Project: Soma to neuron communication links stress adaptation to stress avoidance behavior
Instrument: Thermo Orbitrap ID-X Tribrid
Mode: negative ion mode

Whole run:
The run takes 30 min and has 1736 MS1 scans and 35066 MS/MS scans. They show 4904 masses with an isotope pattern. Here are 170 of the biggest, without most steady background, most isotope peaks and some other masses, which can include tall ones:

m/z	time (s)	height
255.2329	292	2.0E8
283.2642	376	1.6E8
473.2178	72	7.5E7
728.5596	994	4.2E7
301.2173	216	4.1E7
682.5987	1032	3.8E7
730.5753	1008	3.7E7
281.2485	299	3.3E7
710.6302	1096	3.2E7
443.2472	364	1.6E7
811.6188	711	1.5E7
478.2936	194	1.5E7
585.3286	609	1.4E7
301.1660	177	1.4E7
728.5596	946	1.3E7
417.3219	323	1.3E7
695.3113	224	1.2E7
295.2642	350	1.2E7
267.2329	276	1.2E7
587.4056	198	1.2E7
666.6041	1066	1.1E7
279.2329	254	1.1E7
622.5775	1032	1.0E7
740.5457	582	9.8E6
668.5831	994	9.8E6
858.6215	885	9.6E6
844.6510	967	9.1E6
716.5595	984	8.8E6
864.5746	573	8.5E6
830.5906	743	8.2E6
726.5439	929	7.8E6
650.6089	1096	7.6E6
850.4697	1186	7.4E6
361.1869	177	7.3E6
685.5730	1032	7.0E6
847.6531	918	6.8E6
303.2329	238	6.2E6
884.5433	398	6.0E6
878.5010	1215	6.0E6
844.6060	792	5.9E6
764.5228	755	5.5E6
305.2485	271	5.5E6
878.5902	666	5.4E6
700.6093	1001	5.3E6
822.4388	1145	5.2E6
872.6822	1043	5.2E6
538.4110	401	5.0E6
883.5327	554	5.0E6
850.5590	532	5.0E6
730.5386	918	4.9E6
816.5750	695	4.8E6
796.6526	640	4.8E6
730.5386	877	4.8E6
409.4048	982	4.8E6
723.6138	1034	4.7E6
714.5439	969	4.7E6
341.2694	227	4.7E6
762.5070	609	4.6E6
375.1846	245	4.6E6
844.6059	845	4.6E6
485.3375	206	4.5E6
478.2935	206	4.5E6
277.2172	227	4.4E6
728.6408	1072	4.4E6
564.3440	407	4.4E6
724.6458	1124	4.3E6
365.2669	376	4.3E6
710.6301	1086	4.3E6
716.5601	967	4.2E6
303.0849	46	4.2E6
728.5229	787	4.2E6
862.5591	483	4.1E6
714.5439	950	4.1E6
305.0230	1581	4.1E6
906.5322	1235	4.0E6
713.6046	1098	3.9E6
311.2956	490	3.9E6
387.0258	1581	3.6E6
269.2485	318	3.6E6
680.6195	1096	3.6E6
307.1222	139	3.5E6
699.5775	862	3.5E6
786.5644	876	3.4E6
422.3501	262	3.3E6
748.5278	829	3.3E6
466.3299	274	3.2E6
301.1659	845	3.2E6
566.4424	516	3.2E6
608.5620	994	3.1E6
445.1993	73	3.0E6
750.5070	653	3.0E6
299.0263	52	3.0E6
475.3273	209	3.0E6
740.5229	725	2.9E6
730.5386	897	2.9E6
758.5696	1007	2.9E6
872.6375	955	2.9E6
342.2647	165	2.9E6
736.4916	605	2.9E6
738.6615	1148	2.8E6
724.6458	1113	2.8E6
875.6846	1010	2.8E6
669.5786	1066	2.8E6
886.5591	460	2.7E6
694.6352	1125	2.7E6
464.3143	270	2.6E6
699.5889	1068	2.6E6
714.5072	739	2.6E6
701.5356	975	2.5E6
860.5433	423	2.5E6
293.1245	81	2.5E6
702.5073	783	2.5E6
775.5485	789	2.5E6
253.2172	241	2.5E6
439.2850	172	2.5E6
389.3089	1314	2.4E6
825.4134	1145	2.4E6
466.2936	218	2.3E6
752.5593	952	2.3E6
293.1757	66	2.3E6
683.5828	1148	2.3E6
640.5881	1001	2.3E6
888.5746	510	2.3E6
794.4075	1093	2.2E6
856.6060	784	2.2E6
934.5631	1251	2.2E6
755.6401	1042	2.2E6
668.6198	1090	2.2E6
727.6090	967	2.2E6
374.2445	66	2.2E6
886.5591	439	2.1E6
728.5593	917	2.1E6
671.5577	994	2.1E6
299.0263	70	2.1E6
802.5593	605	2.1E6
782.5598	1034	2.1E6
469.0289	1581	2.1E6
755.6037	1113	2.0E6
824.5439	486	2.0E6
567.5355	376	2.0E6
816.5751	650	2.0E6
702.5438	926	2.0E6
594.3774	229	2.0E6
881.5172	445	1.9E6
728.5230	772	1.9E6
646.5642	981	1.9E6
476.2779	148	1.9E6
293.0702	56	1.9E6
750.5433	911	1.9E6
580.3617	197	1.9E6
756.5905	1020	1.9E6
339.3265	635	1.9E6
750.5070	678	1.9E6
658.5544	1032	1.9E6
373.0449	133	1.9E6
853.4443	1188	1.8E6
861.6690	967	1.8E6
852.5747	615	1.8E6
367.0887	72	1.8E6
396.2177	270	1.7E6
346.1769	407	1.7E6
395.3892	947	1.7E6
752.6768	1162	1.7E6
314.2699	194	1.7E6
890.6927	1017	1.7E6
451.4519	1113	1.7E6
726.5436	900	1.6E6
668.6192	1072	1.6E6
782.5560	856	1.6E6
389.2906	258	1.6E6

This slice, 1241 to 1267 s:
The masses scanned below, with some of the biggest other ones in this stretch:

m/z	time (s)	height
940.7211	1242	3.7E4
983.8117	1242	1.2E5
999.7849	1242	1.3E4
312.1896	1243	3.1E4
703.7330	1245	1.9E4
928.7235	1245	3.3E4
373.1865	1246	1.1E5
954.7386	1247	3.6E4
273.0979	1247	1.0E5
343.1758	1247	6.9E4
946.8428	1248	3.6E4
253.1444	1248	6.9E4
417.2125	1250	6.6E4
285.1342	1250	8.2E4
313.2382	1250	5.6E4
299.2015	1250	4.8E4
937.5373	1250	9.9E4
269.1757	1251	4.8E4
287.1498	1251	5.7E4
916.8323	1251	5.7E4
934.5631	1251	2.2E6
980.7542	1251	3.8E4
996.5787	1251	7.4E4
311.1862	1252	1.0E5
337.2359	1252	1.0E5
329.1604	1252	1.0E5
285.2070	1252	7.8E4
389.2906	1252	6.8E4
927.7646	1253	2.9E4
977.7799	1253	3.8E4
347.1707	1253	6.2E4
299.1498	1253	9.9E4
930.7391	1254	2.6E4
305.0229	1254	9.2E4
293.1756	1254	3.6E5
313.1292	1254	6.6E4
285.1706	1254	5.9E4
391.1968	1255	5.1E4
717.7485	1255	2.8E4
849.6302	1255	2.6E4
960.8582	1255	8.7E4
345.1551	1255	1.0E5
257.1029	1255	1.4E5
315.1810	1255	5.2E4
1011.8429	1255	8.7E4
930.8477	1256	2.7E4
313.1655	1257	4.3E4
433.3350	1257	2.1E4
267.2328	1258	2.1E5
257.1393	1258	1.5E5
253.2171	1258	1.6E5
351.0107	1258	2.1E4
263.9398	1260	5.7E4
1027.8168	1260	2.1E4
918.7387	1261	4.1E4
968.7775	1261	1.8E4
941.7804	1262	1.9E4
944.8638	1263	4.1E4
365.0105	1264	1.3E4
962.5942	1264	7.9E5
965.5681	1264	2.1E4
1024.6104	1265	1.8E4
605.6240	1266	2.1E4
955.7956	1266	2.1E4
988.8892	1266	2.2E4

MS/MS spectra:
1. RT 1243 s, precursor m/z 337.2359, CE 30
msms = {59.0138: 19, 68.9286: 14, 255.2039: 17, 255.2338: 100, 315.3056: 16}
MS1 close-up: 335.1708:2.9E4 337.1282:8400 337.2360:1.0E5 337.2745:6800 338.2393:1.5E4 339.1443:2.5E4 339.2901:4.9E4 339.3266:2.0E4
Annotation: Likely formula C17H34O2 ([M-H+HCOONa]-, ion C18H34NaO4-). Another ion of the same compound would help confirm this. Confidence 0.79.
Assigned peaks: m/z 59.0138 C2H3O2- | m/z 255.2338 C16H31O2-

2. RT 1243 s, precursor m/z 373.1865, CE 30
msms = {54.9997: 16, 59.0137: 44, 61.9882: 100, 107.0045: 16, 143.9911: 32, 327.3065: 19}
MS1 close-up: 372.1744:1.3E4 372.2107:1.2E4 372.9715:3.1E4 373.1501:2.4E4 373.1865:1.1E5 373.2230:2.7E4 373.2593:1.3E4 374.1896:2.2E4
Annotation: Tentative composition C18H29O8-. This scan alone may not settle the call. Much of the strong signal is not assigned to this ion. The spectrum may be mixed.

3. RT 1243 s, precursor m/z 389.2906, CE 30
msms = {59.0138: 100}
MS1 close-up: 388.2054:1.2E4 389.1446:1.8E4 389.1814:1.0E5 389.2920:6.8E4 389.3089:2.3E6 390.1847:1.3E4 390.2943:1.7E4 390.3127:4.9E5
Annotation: The ion is C21H41O6-. This scan alone may not settle the call. Confidence 0.95. The spectrum may be mixed.
Assigned peaks: m/z 59.0138 C2H3O2-

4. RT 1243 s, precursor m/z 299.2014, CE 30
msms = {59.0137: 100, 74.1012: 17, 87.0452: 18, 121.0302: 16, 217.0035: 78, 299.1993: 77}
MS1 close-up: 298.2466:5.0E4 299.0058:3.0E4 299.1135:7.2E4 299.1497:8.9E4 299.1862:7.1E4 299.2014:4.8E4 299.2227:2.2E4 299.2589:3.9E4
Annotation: Unknown. The spectrum may be mixed.

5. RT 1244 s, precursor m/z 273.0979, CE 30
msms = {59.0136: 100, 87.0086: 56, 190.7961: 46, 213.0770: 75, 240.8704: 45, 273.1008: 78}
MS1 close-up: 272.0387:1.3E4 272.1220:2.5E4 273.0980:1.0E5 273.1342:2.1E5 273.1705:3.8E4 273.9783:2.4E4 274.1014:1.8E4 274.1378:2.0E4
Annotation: The ion is C12H17O7-. This scan alone may not settle the call. Confidence 0.97. The spectrum may be mixed.
Assigned peaks: m/z 59.0136 C2H3O2- | m/z 87.0086 C3H3O3- | m/z 213.0770 C10H13O5- | m/z 273.1008 C12H17O7- (precursor)

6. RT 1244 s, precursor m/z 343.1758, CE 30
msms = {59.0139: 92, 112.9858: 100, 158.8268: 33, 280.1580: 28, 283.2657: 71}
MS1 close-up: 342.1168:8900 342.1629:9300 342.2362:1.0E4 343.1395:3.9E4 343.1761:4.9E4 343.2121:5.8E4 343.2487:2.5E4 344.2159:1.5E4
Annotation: Tentative composition C17H27O7-. Much of the strong signal is not assigned to this ion. The spectrum may be mixed.

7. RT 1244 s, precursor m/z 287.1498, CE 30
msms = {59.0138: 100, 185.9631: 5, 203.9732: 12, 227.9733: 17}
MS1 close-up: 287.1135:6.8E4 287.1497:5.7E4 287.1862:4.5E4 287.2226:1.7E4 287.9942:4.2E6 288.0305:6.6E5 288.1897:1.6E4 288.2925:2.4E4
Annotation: Tentative composition C14H23O6-. Confidence 0.57. The spectrum may be mixed.
Assigned peaks: m/z 59.0138 C2H3O2-

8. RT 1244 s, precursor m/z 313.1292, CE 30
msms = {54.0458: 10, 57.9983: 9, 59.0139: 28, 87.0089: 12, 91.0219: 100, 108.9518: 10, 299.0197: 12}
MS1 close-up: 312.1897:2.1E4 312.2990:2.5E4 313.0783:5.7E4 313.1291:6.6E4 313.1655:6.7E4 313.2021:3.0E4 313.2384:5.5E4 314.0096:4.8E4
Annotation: Tentative composition C15H21O7-. Another ion of the same compound would help confirm this. Much of the strong signal is not assigned to this ion. The spectrum may be mixed.

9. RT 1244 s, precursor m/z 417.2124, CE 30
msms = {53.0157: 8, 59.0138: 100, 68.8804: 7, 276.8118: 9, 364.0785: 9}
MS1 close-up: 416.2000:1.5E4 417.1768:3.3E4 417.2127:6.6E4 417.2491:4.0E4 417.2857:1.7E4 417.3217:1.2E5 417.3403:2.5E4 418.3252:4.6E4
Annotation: Tentative composition C20H33O9-. Confidence 0.82. The spectrum may be mixed.
Assigned peaks: m/z 59.0138 C2H3O2-

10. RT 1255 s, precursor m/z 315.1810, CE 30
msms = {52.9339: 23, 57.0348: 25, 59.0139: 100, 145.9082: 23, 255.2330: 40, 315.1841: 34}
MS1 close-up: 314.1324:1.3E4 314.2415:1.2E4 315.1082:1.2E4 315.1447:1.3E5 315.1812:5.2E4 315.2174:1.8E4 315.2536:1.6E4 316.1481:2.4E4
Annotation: The ion is C16H27O6-. Confidence 0.94.
Assigned peaks: m/z 57.0348 C3H5O- | m/z 59.0139 C2H3O2- | m/z 315.1841 C16H27O6- (precursor)

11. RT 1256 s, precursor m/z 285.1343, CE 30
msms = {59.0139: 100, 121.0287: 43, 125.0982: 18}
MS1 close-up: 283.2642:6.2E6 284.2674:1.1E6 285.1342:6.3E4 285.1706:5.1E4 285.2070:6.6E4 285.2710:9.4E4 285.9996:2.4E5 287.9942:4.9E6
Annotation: The ion is C14H21O6-. Confidence 0.91.
Assigned peaks: m/z 59.0139 C2H3O2- | m/z 121.0287 C7H5O2- | m/z 125.0982 C8H13O-

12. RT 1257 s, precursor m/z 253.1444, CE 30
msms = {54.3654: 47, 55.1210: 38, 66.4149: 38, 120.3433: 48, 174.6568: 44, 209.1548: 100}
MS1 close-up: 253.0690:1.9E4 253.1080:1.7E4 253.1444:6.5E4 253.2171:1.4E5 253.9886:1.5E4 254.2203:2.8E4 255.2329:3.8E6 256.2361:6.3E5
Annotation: The ion is C14H21O4-. This scan alone may not settle the call. The spectrum may be mixed.

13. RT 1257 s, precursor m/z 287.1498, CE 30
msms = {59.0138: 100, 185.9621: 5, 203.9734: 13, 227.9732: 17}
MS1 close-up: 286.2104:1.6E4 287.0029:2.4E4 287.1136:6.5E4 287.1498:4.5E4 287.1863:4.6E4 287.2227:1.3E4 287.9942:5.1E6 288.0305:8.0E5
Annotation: Tentative composition C14H23O6-. Confidence 0.57. The spectrum may be mixed.
Assigned peaks: m/z 59.0138 C2H3O2-

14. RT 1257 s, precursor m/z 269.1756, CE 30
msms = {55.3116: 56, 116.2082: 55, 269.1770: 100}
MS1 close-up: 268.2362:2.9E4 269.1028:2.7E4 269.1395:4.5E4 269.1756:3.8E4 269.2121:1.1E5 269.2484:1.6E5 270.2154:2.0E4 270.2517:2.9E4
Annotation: The ion is C15H25O4-. This scan alone may not settle the call. The spectrum may be mixed.

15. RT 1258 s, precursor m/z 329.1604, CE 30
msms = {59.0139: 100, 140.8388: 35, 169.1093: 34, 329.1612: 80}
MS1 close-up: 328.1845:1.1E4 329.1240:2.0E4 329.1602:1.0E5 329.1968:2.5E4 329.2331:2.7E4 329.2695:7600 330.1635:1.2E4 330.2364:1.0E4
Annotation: Tentative composition C16H25O7-. Confidence 0.64.
Assigned peaks: m/z 59.0139 C2H3O2- | m/z 329.1612 C16H25O7- (precursor)

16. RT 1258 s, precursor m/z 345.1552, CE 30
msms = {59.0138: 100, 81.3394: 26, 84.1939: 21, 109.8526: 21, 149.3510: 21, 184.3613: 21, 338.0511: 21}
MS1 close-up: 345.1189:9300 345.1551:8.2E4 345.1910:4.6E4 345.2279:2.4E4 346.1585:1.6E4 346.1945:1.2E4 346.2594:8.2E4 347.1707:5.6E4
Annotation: Tentative composition C16H25O8-. Much of the strong signal is not assigned to this ion. The spectrum may be mixed.

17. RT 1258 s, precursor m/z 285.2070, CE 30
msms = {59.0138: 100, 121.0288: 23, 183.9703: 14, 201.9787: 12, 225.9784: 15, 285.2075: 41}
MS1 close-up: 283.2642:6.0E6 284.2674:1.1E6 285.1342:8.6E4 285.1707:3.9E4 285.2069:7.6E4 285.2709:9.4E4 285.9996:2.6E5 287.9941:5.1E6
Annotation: The ion is C16H29O4-. Confidence 0.97.
Assigned peaks: m/z 59.0138 C2H3O2- | m/z 121.0288 C7H5O2- | m/z 285.2075 C16H29O4- (precursor)

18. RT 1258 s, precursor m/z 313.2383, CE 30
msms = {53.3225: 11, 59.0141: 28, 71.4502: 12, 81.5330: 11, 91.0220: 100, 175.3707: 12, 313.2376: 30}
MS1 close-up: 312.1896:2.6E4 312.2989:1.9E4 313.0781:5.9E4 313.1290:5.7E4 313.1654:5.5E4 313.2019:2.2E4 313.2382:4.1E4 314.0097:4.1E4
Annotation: Tentative composition C18H33O4-. This scan alone may not settle the call. Much of the strong signal is not assigned to this ion. The spectrum may be mixed.

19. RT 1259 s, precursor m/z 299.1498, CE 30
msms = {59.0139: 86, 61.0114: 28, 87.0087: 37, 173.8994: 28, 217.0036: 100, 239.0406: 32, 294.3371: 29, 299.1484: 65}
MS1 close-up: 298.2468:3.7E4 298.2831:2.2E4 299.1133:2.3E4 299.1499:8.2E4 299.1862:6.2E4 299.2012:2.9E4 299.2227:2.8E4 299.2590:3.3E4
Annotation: The ion is C15H23O6-. This scan alone may not settle the call. The spectrum may be mixed.

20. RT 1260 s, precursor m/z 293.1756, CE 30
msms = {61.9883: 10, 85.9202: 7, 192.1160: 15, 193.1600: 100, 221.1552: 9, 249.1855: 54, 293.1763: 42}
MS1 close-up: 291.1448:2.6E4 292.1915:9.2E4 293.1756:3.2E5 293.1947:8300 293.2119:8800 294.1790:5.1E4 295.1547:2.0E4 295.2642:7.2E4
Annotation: The ion is C17H25O4-. Confidence 0.99.
Assigned peaks: m/z 192.1160 C12H16O2-• | m/z 193.1600 C13H21O- | m/z 221.1552 C14H21O2- | m/z 249.1855 C16H25O2- | m/z 293.1763 C17H25O4- (precursor)

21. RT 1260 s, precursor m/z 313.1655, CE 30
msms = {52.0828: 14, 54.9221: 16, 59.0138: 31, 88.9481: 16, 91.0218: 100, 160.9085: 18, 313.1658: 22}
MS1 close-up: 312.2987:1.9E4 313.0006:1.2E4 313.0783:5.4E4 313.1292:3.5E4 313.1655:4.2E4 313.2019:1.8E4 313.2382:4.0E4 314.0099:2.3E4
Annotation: The ion is C16H25O6-. Another ion of the same compound would help confirm this. Much of the strong signal is not assigned to this ion. The spectrum may be mixed.

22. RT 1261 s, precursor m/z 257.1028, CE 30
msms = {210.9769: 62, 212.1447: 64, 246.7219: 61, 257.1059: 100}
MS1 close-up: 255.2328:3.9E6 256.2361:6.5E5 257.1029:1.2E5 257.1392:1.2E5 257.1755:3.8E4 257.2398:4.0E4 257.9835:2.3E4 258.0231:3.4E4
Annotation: Tentative composition C12H17O6-. This scan alone may not settle the call. The spectrum may be mixed.

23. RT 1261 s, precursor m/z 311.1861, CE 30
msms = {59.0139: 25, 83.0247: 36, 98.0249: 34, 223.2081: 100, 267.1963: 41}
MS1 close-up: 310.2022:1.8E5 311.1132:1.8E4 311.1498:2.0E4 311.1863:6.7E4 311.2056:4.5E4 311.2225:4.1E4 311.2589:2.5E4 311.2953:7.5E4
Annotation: The ion is C17H27O5-. This scan alone may not settle the call. The spectrum may be mixed.

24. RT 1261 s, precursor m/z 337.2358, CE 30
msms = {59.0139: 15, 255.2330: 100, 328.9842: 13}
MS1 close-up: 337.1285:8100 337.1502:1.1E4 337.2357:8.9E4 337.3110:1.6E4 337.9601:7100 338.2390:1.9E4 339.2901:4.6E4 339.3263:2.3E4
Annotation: Likely formula C17H34O2 ([M-H+HCOONa]-, ion C18H34NaO4-). Another ion of the same compound would help confirm this. Confidence 0.85.
Assigned peaks: m/z 59.0139 C2H3O2- | m/z 255.2330 C16H31O2-

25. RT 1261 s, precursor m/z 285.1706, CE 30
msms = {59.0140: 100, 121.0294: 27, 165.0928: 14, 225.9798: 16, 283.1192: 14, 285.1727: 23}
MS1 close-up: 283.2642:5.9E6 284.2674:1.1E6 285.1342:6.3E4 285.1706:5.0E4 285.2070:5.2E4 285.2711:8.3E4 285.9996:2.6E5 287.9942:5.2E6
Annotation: Tentative composition C15H25O5-. Confidence 0.90. The spectrum may be mixed.
Assigned peaks: m/z 59.0140 C2H3O2- | m/z 121.0294 C7H5O2- | m/z 165.0928 C10H13O2- | m/z 285.1727 C15H25O5- (precursor)

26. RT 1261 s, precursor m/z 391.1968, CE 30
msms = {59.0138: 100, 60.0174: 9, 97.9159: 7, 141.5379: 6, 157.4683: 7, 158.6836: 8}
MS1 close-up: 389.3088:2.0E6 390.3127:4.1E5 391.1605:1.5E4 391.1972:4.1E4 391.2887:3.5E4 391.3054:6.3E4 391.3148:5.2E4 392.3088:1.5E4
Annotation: Tentative composition C18H31O9-. Confidence 0.86. The spectrum may be mixed.
Assigned peaks: m/z 59.0138 C2H3O2-

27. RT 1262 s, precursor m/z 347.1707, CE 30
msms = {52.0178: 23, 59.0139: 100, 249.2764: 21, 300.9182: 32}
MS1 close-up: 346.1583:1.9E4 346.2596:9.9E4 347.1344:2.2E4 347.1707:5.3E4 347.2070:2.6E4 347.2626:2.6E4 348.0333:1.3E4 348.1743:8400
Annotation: The ion is C16H27O8-. Confidence 0.96.
Assigned peaks: m/z 59.0139 C2H3O2-

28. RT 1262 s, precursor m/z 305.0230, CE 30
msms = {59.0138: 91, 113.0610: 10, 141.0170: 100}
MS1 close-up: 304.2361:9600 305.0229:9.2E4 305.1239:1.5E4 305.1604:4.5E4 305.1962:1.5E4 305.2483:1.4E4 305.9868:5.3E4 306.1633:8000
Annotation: Reads as salt cluster ion (C8H12O8Na3-). Confidence 0.97. The spectrum may be mixed.

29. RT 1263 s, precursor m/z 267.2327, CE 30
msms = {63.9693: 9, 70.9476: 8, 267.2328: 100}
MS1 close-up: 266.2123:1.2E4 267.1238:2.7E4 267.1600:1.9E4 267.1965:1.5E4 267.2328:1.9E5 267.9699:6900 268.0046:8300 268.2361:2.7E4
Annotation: Tentative composition C17H31O2-. This scan alone may not settle the call.

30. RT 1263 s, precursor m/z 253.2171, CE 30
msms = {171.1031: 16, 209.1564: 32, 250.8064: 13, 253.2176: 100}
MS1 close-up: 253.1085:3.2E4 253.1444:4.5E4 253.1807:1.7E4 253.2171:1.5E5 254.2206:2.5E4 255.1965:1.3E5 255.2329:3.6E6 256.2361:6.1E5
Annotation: Likely formula C16H30O2 ([M-H]-, ion C16H29O2-).

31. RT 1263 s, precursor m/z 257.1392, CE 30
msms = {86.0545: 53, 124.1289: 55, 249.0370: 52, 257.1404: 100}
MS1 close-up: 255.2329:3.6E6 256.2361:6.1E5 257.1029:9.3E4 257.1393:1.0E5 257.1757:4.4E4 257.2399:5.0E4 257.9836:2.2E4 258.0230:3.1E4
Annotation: Tentative composition C13H21O5-. This scan alone may not settle the call. The spectrum may be mixed.

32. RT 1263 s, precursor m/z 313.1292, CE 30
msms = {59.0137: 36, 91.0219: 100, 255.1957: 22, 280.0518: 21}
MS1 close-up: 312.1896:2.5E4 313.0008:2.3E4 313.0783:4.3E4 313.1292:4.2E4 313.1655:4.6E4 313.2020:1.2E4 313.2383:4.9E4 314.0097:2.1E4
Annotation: Tentative composition C15H21O7-. Another ion of the same compound would help confirm this. Much of the strong signal is not assigned to this ion. The spectrum may be mixed.

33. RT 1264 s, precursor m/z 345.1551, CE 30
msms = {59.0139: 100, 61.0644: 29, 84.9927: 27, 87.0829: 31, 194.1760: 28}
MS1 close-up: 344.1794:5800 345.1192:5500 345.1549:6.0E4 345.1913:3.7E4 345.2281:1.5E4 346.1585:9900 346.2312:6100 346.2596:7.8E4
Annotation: The ion is C16H25O8-. Confidence 0.94.
Assigned peaks: m/z 59.0139 C2H3O2- | m/z 84.9927 C3HO3-

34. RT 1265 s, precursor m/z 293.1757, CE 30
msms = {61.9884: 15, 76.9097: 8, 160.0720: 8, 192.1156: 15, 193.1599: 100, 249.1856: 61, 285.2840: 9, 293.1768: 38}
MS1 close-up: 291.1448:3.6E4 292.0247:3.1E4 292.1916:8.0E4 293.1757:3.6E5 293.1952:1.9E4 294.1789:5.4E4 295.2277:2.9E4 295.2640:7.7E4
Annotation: The ion is C17H25O4-. Confidence 0.99.
Assigned peaks: m/z 192.1156 C12H16O2-• | m/z 193.1599 C13H21O- | m/z 249.1856 C16H25O2- | m/z 293.1768 C17H25O4- (precursor)

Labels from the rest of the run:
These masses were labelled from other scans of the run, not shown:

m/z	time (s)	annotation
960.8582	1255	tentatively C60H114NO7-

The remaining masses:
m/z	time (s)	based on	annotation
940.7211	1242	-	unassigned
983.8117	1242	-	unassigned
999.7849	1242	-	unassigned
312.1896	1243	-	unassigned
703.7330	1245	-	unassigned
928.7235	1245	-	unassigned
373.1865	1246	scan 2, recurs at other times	tentatively C18H29O8- (the spectrum may be mixed) (perhaps background, or a peak's tail)
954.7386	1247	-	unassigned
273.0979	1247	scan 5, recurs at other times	probably C12H17O7- (the spectrum may be mixed) (perhaps background, or a peak's tail)
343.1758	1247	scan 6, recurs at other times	tentatively C17H27O7- (the spectrum may be mixed) (perhaps background, or a peak's tail)
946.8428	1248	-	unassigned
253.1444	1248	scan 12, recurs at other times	probably C14H21O4- (the spectrum may be mixed) (perhaps background, or a peak's tail)
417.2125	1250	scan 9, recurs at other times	tentatively C20H33O9- (the spectrum may be mixed) (perhaps background, or a peak's tail)
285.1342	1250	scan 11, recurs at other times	C14H21O6- (perhaps background, or a peak's tail)
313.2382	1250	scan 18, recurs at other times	tentatively C18H33O4- (the spectrum may be mixed) (perhaps background, or a peak's tail)
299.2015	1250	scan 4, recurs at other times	unassigned (perhaps background, or a peak's tail)
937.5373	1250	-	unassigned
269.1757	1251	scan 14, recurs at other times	probably C15H25O4- (the spectrum may be mixed) (perhaps background, or a peak's tail)
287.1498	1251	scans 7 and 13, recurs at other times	tentatively C14H23O6- (the spectrum may be mixed) (perhaps background, or a peak's tail)
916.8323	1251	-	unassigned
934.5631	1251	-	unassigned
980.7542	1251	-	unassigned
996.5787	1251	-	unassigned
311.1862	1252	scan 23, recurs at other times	probably C17H27O5- (the spectrum may be mixed) (perhaps background, or a peak's tail)
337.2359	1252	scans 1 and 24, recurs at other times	probably C17H34O2 [M-H+HCOONa]- (perhaps background, or a peak's tail)
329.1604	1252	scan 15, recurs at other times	tentatively C16H25O7- (perhaps background, or a peak's tail)
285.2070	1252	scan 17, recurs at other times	C16H29O4- (perhaps background, or a peak's tail)
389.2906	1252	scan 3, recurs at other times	probably C21H41O6- (the spectrum may be mixed) (perhaps background, or a peak's tail)
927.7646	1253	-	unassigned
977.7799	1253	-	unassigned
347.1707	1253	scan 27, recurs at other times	C16H27O8- (perhaps background, or a peak's tail)
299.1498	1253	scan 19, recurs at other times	probably C15H23O6- (the spectrum may be mixed) (perhaps background, or a peak's tail)
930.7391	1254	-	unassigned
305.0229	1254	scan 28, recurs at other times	probably a salt cluster ion (perhaps background, or a peak's tail)
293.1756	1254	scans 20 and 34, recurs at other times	C17H25O4- (perhaps background, or a peak's tail)
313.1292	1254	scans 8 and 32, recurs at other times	tentatively C15H21O7- (the spectrum may be mixed) (perhaps background, or a peak's tail)
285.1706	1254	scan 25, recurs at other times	tentatively C15H25O5- (the spectrum may be mixed) (perhaps background, or a peak's tail)
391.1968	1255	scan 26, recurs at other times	tentatively C18H31O9- (the spectrum may be mixed) (perhaps background, or a peak's tail)
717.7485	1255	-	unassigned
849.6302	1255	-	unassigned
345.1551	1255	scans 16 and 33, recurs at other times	tentatively C16H25O8- (the spectrum may be mixed) (perhaps background, or a peak's tail)
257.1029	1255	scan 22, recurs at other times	tentatively C12H17O6- (the spectrum may be mixed) (perhaps background, or a peak's tail)
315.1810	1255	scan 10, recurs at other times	C16H27O6- (perhaps background, or a peak's tail)
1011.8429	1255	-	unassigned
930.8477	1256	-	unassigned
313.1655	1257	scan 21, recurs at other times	probably C16H25O6- (the spectrum may be mixed) (perhaps background, or a peak's tail)
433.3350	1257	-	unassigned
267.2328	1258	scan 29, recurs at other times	tentatively C17H31O2- (perhaps background, or a peak's tail)
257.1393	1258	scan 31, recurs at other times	tentatively C13H21O5- (the spectrum may be mixed) (perhaps background, or a peak's tail)
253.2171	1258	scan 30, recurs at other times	probably C16H30O2 [M-H]- (perhaps background, or a peak's tail)
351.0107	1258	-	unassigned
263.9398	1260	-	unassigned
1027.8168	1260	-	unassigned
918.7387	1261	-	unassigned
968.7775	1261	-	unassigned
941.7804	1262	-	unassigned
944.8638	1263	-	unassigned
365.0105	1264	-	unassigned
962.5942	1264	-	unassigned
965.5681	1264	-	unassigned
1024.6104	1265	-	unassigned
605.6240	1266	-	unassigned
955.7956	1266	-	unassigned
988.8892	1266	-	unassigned